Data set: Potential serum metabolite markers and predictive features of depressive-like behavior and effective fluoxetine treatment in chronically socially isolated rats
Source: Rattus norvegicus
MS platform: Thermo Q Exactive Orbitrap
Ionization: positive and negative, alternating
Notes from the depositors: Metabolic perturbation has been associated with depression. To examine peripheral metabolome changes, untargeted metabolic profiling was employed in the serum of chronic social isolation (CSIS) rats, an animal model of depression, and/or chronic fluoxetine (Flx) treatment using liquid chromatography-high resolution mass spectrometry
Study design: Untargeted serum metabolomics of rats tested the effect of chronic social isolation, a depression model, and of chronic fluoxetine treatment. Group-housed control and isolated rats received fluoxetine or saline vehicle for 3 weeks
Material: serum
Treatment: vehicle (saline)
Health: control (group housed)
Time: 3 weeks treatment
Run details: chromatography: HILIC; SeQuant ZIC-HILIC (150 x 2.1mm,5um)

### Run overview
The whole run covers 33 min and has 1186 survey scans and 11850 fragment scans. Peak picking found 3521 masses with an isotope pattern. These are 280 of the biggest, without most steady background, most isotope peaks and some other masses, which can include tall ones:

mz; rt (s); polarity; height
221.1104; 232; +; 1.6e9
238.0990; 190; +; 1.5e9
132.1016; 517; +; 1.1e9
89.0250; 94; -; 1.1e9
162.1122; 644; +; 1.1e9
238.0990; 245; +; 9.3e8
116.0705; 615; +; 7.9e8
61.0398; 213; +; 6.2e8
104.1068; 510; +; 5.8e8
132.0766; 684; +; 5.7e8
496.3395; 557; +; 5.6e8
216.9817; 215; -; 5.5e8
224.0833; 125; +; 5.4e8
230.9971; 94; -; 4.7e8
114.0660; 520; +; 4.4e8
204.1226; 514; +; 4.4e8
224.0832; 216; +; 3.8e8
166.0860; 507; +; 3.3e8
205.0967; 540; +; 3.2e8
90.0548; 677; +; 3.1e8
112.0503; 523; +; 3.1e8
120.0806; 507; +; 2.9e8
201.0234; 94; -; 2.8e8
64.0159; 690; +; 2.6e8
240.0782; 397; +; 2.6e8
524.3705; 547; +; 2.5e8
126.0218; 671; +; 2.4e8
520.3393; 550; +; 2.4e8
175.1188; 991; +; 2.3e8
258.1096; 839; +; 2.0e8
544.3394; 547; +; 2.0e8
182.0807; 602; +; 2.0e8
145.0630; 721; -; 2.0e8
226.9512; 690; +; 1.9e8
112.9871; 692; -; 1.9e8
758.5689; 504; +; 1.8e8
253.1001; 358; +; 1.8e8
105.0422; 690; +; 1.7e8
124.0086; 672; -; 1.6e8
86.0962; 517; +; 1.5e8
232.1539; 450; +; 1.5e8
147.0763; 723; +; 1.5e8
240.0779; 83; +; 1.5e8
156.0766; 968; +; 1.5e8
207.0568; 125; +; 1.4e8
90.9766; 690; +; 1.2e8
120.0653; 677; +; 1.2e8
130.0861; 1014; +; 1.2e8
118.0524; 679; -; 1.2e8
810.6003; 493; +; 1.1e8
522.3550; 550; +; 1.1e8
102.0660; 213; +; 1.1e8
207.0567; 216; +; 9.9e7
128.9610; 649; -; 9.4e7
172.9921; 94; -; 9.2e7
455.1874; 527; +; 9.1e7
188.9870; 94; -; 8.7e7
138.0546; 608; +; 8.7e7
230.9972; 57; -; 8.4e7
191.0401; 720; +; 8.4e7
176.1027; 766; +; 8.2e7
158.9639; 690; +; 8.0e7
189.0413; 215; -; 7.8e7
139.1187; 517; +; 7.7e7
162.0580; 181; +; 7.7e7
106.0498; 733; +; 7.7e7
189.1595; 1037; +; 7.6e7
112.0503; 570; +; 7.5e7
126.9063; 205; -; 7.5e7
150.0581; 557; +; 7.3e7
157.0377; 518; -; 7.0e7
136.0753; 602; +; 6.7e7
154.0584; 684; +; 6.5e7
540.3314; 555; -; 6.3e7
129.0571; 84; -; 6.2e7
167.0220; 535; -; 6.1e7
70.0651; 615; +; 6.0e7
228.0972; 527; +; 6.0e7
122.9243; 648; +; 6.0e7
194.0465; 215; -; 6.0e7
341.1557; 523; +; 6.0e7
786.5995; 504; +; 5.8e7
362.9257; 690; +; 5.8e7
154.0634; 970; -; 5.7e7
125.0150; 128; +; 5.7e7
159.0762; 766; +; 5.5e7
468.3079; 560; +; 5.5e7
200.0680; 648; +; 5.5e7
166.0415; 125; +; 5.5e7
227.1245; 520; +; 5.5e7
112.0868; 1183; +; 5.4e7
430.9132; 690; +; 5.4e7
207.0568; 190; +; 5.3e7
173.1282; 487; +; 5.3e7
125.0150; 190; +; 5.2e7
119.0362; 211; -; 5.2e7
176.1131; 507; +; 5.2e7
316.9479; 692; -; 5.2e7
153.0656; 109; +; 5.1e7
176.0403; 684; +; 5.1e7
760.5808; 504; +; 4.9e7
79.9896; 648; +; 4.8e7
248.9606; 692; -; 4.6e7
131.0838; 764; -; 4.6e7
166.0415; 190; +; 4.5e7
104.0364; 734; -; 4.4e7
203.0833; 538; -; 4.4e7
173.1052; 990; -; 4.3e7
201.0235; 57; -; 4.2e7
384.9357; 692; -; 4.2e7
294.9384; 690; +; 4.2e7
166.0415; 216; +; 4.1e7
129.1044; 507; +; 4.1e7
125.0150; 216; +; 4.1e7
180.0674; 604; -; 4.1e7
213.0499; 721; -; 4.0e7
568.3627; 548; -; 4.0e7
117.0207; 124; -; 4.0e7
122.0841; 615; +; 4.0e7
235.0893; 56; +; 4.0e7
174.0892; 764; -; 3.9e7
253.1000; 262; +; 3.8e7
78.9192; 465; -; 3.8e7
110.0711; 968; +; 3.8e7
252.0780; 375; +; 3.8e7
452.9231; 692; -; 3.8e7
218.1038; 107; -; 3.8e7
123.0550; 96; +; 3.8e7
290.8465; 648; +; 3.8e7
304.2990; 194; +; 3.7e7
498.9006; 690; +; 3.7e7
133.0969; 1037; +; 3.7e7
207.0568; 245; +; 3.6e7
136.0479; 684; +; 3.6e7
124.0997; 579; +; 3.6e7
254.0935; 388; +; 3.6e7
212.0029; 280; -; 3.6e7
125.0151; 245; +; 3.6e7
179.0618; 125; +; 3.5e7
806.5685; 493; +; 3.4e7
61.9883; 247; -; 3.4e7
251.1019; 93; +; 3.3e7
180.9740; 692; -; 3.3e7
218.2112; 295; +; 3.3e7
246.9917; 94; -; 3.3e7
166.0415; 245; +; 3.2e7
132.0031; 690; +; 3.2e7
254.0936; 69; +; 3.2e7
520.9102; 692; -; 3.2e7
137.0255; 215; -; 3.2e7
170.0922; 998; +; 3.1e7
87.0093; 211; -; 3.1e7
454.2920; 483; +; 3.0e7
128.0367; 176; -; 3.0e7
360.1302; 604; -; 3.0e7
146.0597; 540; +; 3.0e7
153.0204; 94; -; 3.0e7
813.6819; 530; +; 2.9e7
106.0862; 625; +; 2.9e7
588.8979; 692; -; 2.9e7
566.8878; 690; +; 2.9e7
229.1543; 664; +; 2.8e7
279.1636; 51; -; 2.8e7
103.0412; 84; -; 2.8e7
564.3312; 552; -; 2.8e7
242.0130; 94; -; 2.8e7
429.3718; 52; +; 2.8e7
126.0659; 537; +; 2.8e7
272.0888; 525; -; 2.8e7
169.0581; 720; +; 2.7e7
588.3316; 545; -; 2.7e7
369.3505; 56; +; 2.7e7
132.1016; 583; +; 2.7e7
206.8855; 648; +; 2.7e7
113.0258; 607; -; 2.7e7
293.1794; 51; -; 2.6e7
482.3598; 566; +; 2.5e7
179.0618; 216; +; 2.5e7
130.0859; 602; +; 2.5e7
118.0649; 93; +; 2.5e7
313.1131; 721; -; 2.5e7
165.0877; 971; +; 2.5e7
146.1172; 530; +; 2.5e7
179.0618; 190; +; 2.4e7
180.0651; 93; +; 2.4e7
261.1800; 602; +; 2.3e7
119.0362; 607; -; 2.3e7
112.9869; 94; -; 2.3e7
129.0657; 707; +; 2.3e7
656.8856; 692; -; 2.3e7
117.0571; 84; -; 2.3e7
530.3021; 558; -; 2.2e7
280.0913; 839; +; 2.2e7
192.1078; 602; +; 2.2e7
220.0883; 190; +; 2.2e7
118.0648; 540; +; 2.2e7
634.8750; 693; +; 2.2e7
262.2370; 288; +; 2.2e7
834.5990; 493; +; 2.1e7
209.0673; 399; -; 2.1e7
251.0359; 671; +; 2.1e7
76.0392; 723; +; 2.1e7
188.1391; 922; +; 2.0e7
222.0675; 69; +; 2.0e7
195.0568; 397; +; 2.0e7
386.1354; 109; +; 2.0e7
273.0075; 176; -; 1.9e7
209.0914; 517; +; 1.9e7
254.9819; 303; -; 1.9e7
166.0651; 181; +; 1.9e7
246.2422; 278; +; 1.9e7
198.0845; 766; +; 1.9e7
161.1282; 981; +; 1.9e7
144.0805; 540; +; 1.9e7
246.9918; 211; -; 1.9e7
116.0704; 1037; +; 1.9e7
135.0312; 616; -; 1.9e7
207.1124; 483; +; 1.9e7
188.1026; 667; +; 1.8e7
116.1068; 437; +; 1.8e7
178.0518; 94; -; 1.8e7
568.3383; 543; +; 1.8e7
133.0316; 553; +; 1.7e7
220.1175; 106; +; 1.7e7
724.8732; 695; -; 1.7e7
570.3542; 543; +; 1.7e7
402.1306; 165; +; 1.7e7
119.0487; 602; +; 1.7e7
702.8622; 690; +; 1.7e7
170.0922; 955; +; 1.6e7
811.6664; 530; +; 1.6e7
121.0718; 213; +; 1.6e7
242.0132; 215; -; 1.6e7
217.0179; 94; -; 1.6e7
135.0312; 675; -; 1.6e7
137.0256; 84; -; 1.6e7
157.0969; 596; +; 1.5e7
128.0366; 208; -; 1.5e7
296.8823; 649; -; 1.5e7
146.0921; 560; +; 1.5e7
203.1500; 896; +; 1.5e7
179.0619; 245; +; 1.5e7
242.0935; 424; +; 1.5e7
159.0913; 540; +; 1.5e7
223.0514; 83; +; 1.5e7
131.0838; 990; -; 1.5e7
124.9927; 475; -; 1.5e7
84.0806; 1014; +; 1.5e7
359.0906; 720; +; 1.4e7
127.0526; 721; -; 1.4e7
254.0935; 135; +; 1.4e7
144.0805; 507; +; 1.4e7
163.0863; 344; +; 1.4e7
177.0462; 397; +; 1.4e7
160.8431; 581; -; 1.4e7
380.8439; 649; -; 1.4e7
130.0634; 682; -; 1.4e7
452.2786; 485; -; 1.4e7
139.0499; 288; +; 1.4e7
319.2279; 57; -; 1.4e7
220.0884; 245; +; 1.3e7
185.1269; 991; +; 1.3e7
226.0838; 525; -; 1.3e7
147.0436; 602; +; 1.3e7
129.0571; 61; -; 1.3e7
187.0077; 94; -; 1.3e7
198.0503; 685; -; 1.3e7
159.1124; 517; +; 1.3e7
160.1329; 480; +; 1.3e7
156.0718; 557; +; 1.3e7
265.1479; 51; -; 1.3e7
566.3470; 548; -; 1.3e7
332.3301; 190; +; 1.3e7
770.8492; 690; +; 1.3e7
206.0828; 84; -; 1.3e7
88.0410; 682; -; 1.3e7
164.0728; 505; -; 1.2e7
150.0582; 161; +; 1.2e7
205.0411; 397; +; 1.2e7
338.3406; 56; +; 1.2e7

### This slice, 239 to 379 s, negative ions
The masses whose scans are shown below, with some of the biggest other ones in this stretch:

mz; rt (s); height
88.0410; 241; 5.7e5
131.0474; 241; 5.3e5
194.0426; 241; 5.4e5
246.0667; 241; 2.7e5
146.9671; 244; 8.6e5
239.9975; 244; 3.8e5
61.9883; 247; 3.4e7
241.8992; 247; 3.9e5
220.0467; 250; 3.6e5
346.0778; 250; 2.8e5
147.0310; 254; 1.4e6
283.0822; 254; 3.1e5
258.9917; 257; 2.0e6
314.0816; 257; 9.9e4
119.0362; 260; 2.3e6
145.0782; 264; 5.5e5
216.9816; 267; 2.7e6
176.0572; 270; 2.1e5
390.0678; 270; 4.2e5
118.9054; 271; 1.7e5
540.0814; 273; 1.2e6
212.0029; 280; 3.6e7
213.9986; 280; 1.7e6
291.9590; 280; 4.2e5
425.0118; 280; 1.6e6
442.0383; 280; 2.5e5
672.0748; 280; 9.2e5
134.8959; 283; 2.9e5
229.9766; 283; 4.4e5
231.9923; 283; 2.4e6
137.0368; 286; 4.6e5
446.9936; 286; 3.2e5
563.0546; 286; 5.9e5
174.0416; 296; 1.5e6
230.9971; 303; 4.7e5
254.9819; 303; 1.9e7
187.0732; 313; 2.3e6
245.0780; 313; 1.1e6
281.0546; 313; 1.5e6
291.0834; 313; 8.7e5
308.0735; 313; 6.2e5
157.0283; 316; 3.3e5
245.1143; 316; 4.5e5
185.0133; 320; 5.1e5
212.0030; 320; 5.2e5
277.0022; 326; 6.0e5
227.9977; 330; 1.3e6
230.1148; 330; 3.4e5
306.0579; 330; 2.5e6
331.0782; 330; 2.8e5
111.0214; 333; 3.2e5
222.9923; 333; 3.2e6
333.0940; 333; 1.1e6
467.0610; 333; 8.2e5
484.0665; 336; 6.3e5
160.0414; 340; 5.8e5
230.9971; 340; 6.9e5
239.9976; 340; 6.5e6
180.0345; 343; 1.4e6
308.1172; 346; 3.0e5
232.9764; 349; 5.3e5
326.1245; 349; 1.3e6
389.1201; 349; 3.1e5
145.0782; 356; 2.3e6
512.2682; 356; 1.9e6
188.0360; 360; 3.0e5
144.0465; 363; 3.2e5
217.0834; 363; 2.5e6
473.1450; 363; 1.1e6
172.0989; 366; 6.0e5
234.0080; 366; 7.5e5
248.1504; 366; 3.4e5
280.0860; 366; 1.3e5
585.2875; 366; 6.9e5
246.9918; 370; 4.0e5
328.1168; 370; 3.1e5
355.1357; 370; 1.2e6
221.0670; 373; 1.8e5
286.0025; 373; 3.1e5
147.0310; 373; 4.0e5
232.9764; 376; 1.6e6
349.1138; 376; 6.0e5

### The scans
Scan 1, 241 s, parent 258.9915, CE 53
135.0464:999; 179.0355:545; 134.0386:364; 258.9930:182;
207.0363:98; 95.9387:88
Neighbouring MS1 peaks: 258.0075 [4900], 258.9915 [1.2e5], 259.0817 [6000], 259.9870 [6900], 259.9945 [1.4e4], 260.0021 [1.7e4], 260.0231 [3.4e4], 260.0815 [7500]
C9H7O7S-; most likely C9H8O7S as [M-H]-. No structure assigned. Likely class: Cinnamic acids and derivatives.
Chance of each structure for C9H8O7S [M-H]-: caffeic acid 3-sulfate, O=C(O)C=Cc1ccc(O)c(OS(=O)(=O)O)c1: 0.12; Caffeic acid 4-O-sulfate, O=C(O)C=Cc1ccc(OS(=O)(=O)O)c(O)c1: 0.11; none of these: 0.77
Annotated peaks: 258.9930: precursor; 179.0355: C9H7O4- loss of SO3; 135.0464: C8H7O2-; 134.0386: C8H6O2-•

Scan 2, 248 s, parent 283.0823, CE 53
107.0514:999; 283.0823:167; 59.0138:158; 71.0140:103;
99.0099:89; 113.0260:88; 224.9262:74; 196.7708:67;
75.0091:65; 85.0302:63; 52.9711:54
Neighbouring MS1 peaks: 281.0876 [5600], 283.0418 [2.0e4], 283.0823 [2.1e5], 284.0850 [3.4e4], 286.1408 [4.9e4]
C13H15O7-; most likely C13H16O7 as [M-H]-. No structure assigned.
Annotated peaks: 283.0823: precursor; 107.0514: C7H7O-; 99.0099: C4H3O3-; 85.0302: C4H5O2-; 75.0091: C2H3O3-; 71.0140: C3H3O2-; 59.0138: C2H3O2-

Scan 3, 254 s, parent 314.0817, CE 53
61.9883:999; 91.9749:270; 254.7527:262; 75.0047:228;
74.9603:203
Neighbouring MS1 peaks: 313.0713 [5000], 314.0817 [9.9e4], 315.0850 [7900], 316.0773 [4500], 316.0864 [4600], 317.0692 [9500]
Candidate ion formulas, none certain: C12H16N3O5S- 0.11.

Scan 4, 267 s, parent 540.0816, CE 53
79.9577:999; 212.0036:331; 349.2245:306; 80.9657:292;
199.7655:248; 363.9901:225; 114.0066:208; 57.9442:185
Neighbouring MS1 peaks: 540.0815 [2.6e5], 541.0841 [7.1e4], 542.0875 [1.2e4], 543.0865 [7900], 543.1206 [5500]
Likely inorganic or metal-containing ion. A better scan would help confirm this.

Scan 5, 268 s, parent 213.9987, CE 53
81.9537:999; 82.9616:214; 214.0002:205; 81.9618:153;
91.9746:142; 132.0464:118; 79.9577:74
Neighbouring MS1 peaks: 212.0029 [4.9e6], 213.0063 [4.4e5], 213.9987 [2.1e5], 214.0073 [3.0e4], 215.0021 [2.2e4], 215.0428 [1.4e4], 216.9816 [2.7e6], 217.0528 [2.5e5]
Likely inorganic or metal-containing ion.

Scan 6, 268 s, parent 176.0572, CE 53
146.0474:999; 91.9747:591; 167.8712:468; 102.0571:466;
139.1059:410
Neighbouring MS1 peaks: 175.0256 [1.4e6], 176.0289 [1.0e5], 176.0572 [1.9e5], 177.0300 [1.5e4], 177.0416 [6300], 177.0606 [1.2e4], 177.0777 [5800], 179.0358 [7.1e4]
Ion formula probably C7H6N5O-. A better scan would help confirm this. Some main peaks are unassigned, so the spectrum may be mixed.

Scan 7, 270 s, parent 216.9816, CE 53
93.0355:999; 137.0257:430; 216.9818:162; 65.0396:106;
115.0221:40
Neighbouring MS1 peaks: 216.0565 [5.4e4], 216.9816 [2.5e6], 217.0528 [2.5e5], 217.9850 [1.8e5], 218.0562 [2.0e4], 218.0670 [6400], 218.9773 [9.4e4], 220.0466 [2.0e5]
Ion formula probably C7H5O6S-. Likely class: Organic sulfuric acids and derivatives.
Chance of each structure for C7H6O6S [M-H]-: 4-Hydroxybenzoic acid sulfate, O=C(O)c1ccc(OS(=O)(=O)O)cc1: 0.11; 3-Hydroxybenzoic acid sulfate, O=C(O)c1cccc(OS(=O)(=O)O)c1: 0.10; none of these: 0.79
Annotated peaks: 216.9818: precursor; 137.0257: C7H5O3- loss of SO3; 93.0355: C6H5O-; 65.0396: C5H5-

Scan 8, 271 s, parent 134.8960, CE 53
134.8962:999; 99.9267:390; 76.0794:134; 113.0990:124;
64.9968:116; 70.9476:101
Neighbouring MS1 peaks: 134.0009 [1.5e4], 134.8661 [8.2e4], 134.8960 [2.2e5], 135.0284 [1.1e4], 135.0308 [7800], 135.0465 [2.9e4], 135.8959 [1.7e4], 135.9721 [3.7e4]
Likely inorganic or metal-containing ion. A better scan would help confirm this.

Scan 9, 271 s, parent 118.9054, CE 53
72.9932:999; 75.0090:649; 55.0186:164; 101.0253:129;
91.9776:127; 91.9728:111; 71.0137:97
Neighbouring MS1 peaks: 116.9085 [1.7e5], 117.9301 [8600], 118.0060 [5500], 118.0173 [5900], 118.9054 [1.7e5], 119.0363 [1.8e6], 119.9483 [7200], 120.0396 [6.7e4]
Unknown. The spectrum may be mixed.

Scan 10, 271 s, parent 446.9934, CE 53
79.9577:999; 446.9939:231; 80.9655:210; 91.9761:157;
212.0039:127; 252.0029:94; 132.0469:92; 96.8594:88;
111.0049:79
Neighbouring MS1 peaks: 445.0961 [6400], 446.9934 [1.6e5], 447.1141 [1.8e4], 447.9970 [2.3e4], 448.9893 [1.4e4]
Likely inorganic or metal-containing ion.

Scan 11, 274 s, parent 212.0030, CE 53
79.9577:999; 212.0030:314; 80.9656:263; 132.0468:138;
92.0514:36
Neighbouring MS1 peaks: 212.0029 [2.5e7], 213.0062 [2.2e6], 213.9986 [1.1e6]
Likely inorganic or metal-containing ion.

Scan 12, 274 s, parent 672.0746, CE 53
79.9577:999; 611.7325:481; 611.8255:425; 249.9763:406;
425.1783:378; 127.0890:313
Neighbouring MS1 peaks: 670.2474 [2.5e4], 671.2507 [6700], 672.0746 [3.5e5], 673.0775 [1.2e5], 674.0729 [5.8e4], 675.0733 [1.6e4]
Likely inorganic or metal-containing ion.

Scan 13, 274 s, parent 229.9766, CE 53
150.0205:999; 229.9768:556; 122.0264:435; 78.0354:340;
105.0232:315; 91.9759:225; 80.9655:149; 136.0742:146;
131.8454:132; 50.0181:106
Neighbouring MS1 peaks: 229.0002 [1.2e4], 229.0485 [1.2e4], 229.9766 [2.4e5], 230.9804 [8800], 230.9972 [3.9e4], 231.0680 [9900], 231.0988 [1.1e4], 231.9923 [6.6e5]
Ion formula probably C7H4NO6S-.
Chance of each structure for C7H5NO6S [M-H]-: O=S(=O)(O)Oc1ccc2oc(O)nc2c1 (in silico): 0.07; O=c1[nH]c2ccc(OS(=O)(=O)O)cc2o1 (in silico): 0.05; none of these: 0.88
Annotated peaks: 229.9768: precursor; 150.0205: C7H4NO3- loss of SO3; 78.0354: C5H4N-

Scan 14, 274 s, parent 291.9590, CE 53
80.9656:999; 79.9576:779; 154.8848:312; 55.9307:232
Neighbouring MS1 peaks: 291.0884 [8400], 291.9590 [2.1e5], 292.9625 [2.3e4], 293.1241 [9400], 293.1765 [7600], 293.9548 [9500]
Likely inorganic or metal-containing ion. A better scan would help confirm this.

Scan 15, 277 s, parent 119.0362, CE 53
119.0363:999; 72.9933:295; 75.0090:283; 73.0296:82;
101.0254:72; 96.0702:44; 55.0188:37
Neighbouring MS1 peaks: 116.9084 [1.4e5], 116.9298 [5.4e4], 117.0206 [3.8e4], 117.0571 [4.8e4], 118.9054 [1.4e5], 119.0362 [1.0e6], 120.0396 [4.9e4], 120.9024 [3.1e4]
Mass differences fit H2O to 101.0254.

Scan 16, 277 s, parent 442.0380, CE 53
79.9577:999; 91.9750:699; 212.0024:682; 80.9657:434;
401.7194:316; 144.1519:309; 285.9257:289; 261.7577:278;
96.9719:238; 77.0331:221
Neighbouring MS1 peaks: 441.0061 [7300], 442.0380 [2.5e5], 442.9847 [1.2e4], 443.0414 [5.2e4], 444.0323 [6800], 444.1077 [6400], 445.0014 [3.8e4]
Likely inorganic or metal-containing ion.

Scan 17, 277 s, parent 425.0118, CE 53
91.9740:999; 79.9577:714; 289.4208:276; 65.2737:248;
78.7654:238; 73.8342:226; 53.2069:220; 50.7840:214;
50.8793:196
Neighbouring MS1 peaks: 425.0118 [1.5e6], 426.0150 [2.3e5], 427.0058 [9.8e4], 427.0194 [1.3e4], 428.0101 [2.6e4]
Likely inorganic or metal-containing ion. A better scan would help confirm this.

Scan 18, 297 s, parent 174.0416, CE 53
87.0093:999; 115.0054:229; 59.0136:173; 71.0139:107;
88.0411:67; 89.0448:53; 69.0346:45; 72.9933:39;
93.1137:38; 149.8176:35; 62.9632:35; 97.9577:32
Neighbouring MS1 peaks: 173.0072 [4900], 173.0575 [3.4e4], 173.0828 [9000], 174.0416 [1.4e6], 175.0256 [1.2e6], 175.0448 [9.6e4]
Not annotated.

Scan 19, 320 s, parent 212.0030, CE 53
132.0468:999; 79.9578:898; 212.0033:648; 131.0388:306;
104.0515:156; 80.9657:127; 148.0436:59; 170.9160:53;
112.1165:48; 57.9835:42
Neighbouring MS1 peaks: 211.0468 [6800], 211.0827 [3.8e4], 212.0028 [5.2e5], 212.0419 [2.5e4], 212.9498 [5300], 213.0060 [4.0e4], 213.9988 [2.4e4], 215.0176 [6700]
The ion is C8H6NO4S-.
Annotated peaks: 212.0033: precursor; 132.0468: C8H6NO- loss of SO3; 131.0388: C8H5NO-•; 104.0515: C7H6N-; 80.9657: HO3S-

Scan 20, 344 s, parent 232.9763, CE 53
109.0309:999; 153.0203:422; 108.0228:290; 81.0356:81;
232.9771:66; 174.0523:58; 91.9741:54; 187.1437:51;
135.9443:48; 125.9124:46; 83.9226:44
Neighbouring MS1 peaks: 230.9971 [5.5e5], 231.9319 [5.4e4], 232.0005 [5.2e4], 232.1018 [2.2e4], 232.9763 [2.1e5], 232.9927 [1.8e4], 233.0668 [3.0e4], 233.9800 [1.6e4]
The ion is C7H5O7S-. Likely class: Organic sulfuric acids and derivatives.
Annotated peaks: 232.9771: precursor; 153.0203: C7H5O4- loss of SO3; 109.0309: C6H5O2-; 108.0228: C6H4O2-•; 81.0356: C5H5O-

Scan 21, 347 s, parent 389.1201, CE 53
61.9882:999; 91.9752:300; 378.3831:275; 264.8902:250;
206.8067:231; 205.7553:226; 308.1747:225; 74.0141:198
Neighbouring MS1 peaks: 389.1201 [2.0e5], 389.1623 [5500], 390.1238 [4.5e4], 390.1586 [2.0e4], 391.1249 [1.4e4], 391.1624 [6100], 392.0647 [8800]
Candidate ion formulas, none certain: C16H25N2O5S2- 0.33; C15H21N2O10- 0.16.

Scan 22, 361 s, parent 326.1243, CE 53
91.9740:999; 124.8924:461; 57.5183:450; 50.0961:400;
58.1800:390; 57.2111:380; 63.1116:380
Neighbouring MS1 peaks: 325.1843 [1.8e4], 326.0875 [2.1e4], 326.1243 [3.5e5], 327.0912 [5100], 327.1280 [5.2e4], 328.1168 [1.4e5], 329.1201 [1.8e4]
Ion formula probably C15H20NO7-. A better scan would help confirm this. Some main peaks are unassigned, so the spectrum may be mixed.

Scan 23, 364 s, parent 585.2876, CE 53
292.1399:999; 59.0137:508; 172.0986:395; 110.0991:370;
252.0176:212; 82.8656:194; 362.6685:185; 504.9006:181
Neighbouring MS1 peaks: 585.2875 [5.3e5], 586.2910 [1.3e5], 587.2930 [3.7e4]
Possibly a dimer of the ion at 292.1399.

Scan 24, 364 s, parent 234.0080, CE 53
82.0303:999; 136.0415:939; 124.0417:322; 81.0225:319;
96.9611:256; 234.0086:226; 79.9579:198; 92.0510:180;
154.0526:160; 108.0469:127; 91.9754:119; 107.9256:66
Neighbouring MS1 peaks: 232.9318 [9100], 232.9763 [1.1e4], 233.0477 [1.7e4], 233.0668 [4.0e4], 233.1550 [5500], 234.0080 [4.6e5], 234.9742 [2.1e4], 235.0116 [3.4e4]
Ion formula probably C7H8NO6S-.
Annotated peaks: 234.0086: precursor; 136.0415: C7H6NO2- loss of H2O4S; 124.0417: C6H6NO2-; 96.9611: HO4S-; 92.0510: C6H6N-; 82.0303: C4H4NO-; 81.0225: C4H3NO-•

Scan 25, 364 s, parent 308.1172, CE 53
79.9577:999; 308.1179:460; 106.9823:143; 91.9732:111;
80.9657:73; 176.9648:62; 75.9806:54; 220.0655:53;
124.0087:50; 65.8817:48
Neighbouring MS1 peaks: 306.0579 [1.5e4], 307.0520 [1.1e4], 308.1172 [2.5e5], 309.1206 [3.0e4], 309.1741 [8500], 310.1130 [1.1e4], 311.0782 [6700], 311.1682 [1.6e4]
Ion formula probably C12H22NO6S-.
Annotated peaks: 308.1179: precursor; 220.0655: C8H14NO4S- loss of C4H8O2; 124.0087: C2H6NO3S-; 80.9657: HO3S-

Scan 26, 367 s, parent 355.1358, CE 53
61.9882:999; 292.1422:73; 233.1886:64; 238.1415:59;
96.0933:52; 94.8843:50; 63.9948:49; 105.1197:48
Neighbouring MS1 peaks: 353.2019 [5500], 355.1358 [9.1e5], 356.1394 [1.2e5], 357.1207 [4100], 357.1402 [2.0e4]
Candidate ion formulas, none certain: C13H27N2O5S2- 0.39; C12H23N2O10- 0.12.

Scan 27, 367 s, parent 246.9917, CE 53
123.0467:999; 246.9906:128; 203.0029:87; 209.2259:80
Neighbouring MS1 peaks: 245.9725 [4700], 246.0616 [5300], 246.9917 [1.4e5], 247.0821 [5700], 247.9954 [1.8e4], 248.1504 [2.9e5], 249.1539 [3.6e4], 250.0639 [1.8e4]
The ion is C8H7O7S-. A better scan would help confirm this. Some main peaks are unassigned, so the spectrum may be mixed.

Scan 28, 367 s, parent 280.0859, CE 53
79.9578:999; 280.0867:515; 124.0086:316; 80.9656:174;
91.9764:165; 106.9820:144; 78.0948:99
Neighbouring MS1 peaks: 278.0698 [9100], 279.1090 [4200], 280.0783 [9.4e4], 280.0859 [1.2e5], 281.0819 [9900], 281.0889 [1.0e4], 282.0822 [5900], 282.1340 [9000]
Probably not a sample metabolite as such: calcium adduct ion, CaC12H18NO4-.

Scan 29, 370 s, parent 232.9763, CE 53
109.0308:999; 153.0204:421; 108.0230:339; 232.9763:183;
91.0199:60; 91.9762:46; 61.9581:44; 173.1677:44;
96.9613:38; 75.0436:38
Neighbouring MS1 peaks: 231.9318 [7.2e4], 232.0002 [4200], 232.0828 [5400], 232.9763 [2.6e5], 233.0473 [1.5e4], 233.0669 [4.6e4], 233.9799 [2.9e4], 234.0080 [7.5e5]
The ion is C7H5O7S-.
Annotated peaks: 232.9763: precursor; 153.0204: C7H5O4- loss of SO3; 109.0308: C6H5O2-; 108.0230: C6H4O2-•

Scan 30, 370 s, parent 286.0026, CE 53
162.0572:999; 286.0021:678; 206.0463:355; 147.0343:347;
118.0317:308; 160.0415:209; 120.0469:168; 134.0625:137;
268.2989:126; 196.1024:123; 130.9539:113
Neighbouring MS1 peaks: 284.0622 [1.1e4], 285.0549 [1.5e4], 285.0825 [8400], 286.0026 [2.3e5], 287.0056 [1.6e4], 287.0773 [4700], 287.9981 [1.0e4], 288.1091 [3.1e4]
C10H8NO7S-; most likely C10H9NO7S as [M-H]-. No structure assigned.
Chance of each structure for C10H9NO7S [M-H]-: O=C(O)CC1C(=O)Nc2ccc(OS(=O)(=O)O)cc21 (in silico): 0.14; none of these: 0.86
Annotated peaks: 286.0021: precursor; 206.0463: C10H8NO4- loss of SO3; 162.0572: C9H8NO2-; 160.0415: C9H6NO2-; 134.0625: C8H8NO-

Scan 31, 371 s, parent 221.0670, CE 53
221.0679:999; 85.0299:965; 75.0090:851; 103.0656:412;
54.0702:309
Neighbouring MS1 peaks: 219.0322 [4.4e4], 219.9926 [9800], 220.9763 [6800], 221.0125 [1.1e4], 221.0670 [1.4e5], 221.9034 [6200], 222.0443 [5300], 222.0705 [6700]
Ion formula probably C8H13O7-. A better scan would help confirm this.
Annotated peaks: 221.0679: precursor; 85.0299: C4H5O2-; 75.0090: C2H3O3-

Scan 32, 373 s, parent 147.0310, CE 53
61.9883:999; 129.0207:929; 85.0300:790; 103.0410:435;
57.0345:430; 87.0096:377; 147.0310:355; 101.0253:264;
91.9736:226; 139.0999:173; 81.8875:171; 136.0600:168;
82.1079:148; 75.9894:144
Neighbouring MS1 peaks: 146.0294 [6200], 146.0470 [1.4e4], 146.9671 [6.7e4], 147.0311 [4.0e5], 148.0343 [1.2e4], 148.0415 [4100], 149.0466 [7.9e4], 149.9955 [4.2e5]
The ion is C5H7O5-.
Annotated peaks: 147.0310: precursor; 129.0207: C5H5O4- loss of H2O; 103.0410: C4H7O3- loss of CO2; 101.0253: C4H5O3- loss of CH2O2; 87.0096: C3H3O3- loss of C2H4O2; 85.0300: C4H5O2- loss of CH2O3; 57.0345: C3H5O- loss of C2H2O4

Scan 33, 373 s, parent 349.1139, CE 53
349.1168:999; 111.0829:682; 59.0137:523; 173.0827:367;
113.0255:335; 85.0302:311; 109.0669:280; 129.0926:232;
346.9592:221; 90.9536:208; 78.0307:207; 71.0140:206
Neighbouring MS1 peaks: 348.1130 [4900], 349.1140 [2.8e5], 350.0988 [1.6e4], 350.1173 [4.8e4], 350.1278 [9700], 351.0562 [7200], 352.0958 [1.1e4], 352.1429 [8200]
Ion formula probably C14H21O10-.
Chance of each structure for C14H22O10 [M-H]-: O=C(O)CCCCCCC(=O)OC1OC(C(=O)O)C(O)C(O)C1O (in silico): 0.13; none of these: 0.87
Annotated peaks: 349.1168: precursor; 173.0827: C8H13O4-; 129.0926: C7H13O2-; 113.0255: C5H5O3-; 111.0829: C7H11O-; 109.0669: C7H9O-; 85.0302: C4H5O2-; 71.0140: C3H3O2-; 59.0137: C2H3O2-

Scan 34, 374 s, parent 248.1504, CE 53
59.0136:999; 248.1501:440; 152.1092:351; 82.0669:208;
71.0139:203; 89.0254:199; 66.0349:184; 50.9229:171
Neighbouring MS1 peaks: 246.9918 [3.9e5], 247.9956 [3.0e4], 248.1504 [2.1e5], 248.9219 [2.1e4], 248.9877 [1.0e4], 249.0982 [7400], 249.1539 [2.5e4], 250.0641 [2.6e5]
Ion formula probably C11H22NO5-. A better scan would help confirm this.
Annotated peaks: 248.1501: precursor; 152.1092: C9H14NO-; 89.0254: C3H5O3-; 82.0669: C5H8N-; 71.0139: C3H3O2-; 66.0349: C4H4N-; 59.0136: C2H3O2-

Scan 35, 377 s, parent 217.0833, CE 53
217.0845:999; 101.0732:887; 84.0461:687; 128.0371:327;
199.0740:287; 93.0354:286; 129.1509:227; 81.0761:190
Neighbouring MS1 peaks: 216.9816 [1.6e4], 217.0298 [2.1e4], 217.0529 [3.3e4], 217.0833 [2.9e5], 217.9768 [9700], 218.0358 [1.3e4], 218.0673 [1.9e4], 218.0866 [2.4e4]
Ion formula probably C8H13N2O5-. Likely class: Carboxylic acids and derivatives.
Chance of each structure for C8H14N2O5 [M-H]-: N-lactoylglutamine, CC(O)C(=O)NC(CCC(N)=O)C(=O)O: 0.07; Alanine glutamate, CC(N)C(=O)NC(CCC(=O)O)C(=O)O: 0.05; none of these: 0.88
Annotated peaks: 217.0845: precursor; 199.0740: C8H11N2O4- loss of H2O; 101.0732: C4H9N2O-; 93.0354: C6H5O-; 84.0461: C4H6NO-

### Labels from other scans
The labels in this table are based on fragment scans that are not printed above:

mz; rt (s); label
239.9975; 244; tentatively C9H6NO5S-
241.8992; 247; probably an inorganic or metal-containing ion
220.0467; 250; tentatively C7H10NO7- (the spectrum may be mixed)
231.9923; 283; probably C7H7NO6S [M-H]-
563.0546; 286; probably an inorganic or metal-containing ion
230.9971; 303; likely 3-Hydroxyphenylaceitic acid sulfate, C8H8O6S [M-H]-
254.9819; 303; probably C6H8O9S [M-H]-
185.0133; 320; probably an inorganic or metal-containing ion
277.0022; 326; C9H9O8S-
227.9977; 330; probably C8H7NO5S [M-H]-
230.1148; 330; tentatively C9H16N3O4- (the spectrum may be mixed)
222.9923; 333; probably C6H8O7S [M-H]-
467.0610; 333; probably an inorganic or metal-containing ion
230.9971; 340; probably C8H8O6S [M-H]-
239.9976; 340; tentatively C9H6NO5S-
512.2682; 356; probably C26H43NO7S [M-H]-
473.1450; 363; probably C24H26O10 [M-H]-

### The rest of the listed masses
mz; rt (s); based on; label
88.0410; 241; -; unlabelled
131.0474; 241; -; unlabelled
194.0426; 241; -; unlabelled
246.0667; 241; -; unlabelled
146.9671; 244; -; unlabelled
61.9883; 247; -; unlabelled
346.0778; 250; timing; probably [M+NO3]- of the molecule that gives 283.0822 (C13H16O7)
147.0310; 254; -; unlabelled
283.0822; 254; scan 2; probably C13H16O7 [M-H]-
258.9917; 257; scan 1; probably C9H8O7S [M-H]-
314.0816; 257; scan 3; unlabelled
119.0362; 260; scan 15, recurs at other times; unlabelled (perhaps background, or a peak's tail)
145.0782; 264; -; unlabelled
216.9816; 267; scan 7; tentatively C7H5O6S-
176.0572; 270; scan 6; tentatively C7H6N5O- (the spectrum may be mixed)
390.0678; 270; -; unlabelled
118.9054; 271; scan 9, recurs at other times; unlabelled (perhaps background, or a peak's tail)
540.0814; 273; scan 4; probably an inorganic or metal-containing ion
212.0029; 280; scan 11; probably an inorganic or metal-containing ion
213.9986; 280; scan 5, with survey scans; probably an isotope peak of 212.0029
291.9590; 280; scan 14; probably an inorganic or metal-containing ion
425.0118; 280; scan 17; probably an inorganic or metal-containing ion
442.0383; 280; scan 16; probably an inorganic or metal-containing ion
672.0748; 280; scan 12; probably an inorganic or metal-containing ion
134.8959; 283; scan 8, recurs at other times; probably an inorganic or metal-containing ion (perhaps background, or a peak's tail)
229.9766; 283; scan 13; tentatively C7H4NO6S-
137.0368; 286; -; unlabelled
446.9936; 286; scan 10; probably an inorganic or metal-containing ion
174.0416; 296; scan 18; unlabelled
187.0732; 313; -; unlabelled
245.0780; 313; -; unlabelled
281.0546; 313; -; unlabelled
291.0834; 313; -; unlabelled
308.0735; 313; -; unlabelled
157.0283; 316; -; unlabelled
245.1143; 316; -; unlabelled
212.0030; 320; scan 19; C8H6NO4S-
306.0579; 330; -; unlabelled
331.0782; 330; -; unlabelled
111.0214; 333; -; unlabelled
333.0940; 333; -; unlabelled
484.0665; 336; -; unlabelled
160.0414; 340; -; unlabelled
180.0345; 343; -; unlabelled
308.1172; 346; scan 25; tentatively C12H22NO6S-
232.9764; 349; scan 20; C7H5O7S-
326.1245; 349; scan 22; tentatively C15H20NO7- (the spectrum may be mixed)
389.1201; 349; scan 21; unlabelled
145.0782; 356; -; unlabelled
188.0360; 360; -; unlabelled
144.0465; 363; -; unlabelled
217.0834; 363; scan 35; tentatively C8H13N2O5-
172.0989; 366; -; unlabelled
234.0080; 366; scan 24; tentatively C7H8NO6S-
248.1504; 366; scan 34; tentatively C11H22NO5-
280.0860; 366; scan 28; probably a calcium adduct ion
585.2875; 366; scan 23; unlabelled
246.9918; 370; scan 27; probably C8H7O7S- (the spectrum may be mixed)
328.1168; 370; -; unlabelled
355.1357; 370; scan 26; unlabelled
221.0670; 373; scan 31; tentatively C8H13O7-
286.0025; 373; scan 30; probably C10H9NO7S [M-H]-
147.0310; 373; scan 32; C5H7O5-
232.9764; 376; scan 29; C7H5O7S-
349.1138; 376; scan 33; tentatively C14H21O10-

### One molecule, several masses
- At 254 s, 2 masses probably come from one molecule, C13H16O7: 283.0822 [M-H]- and 346.0778 [M+NO3]-.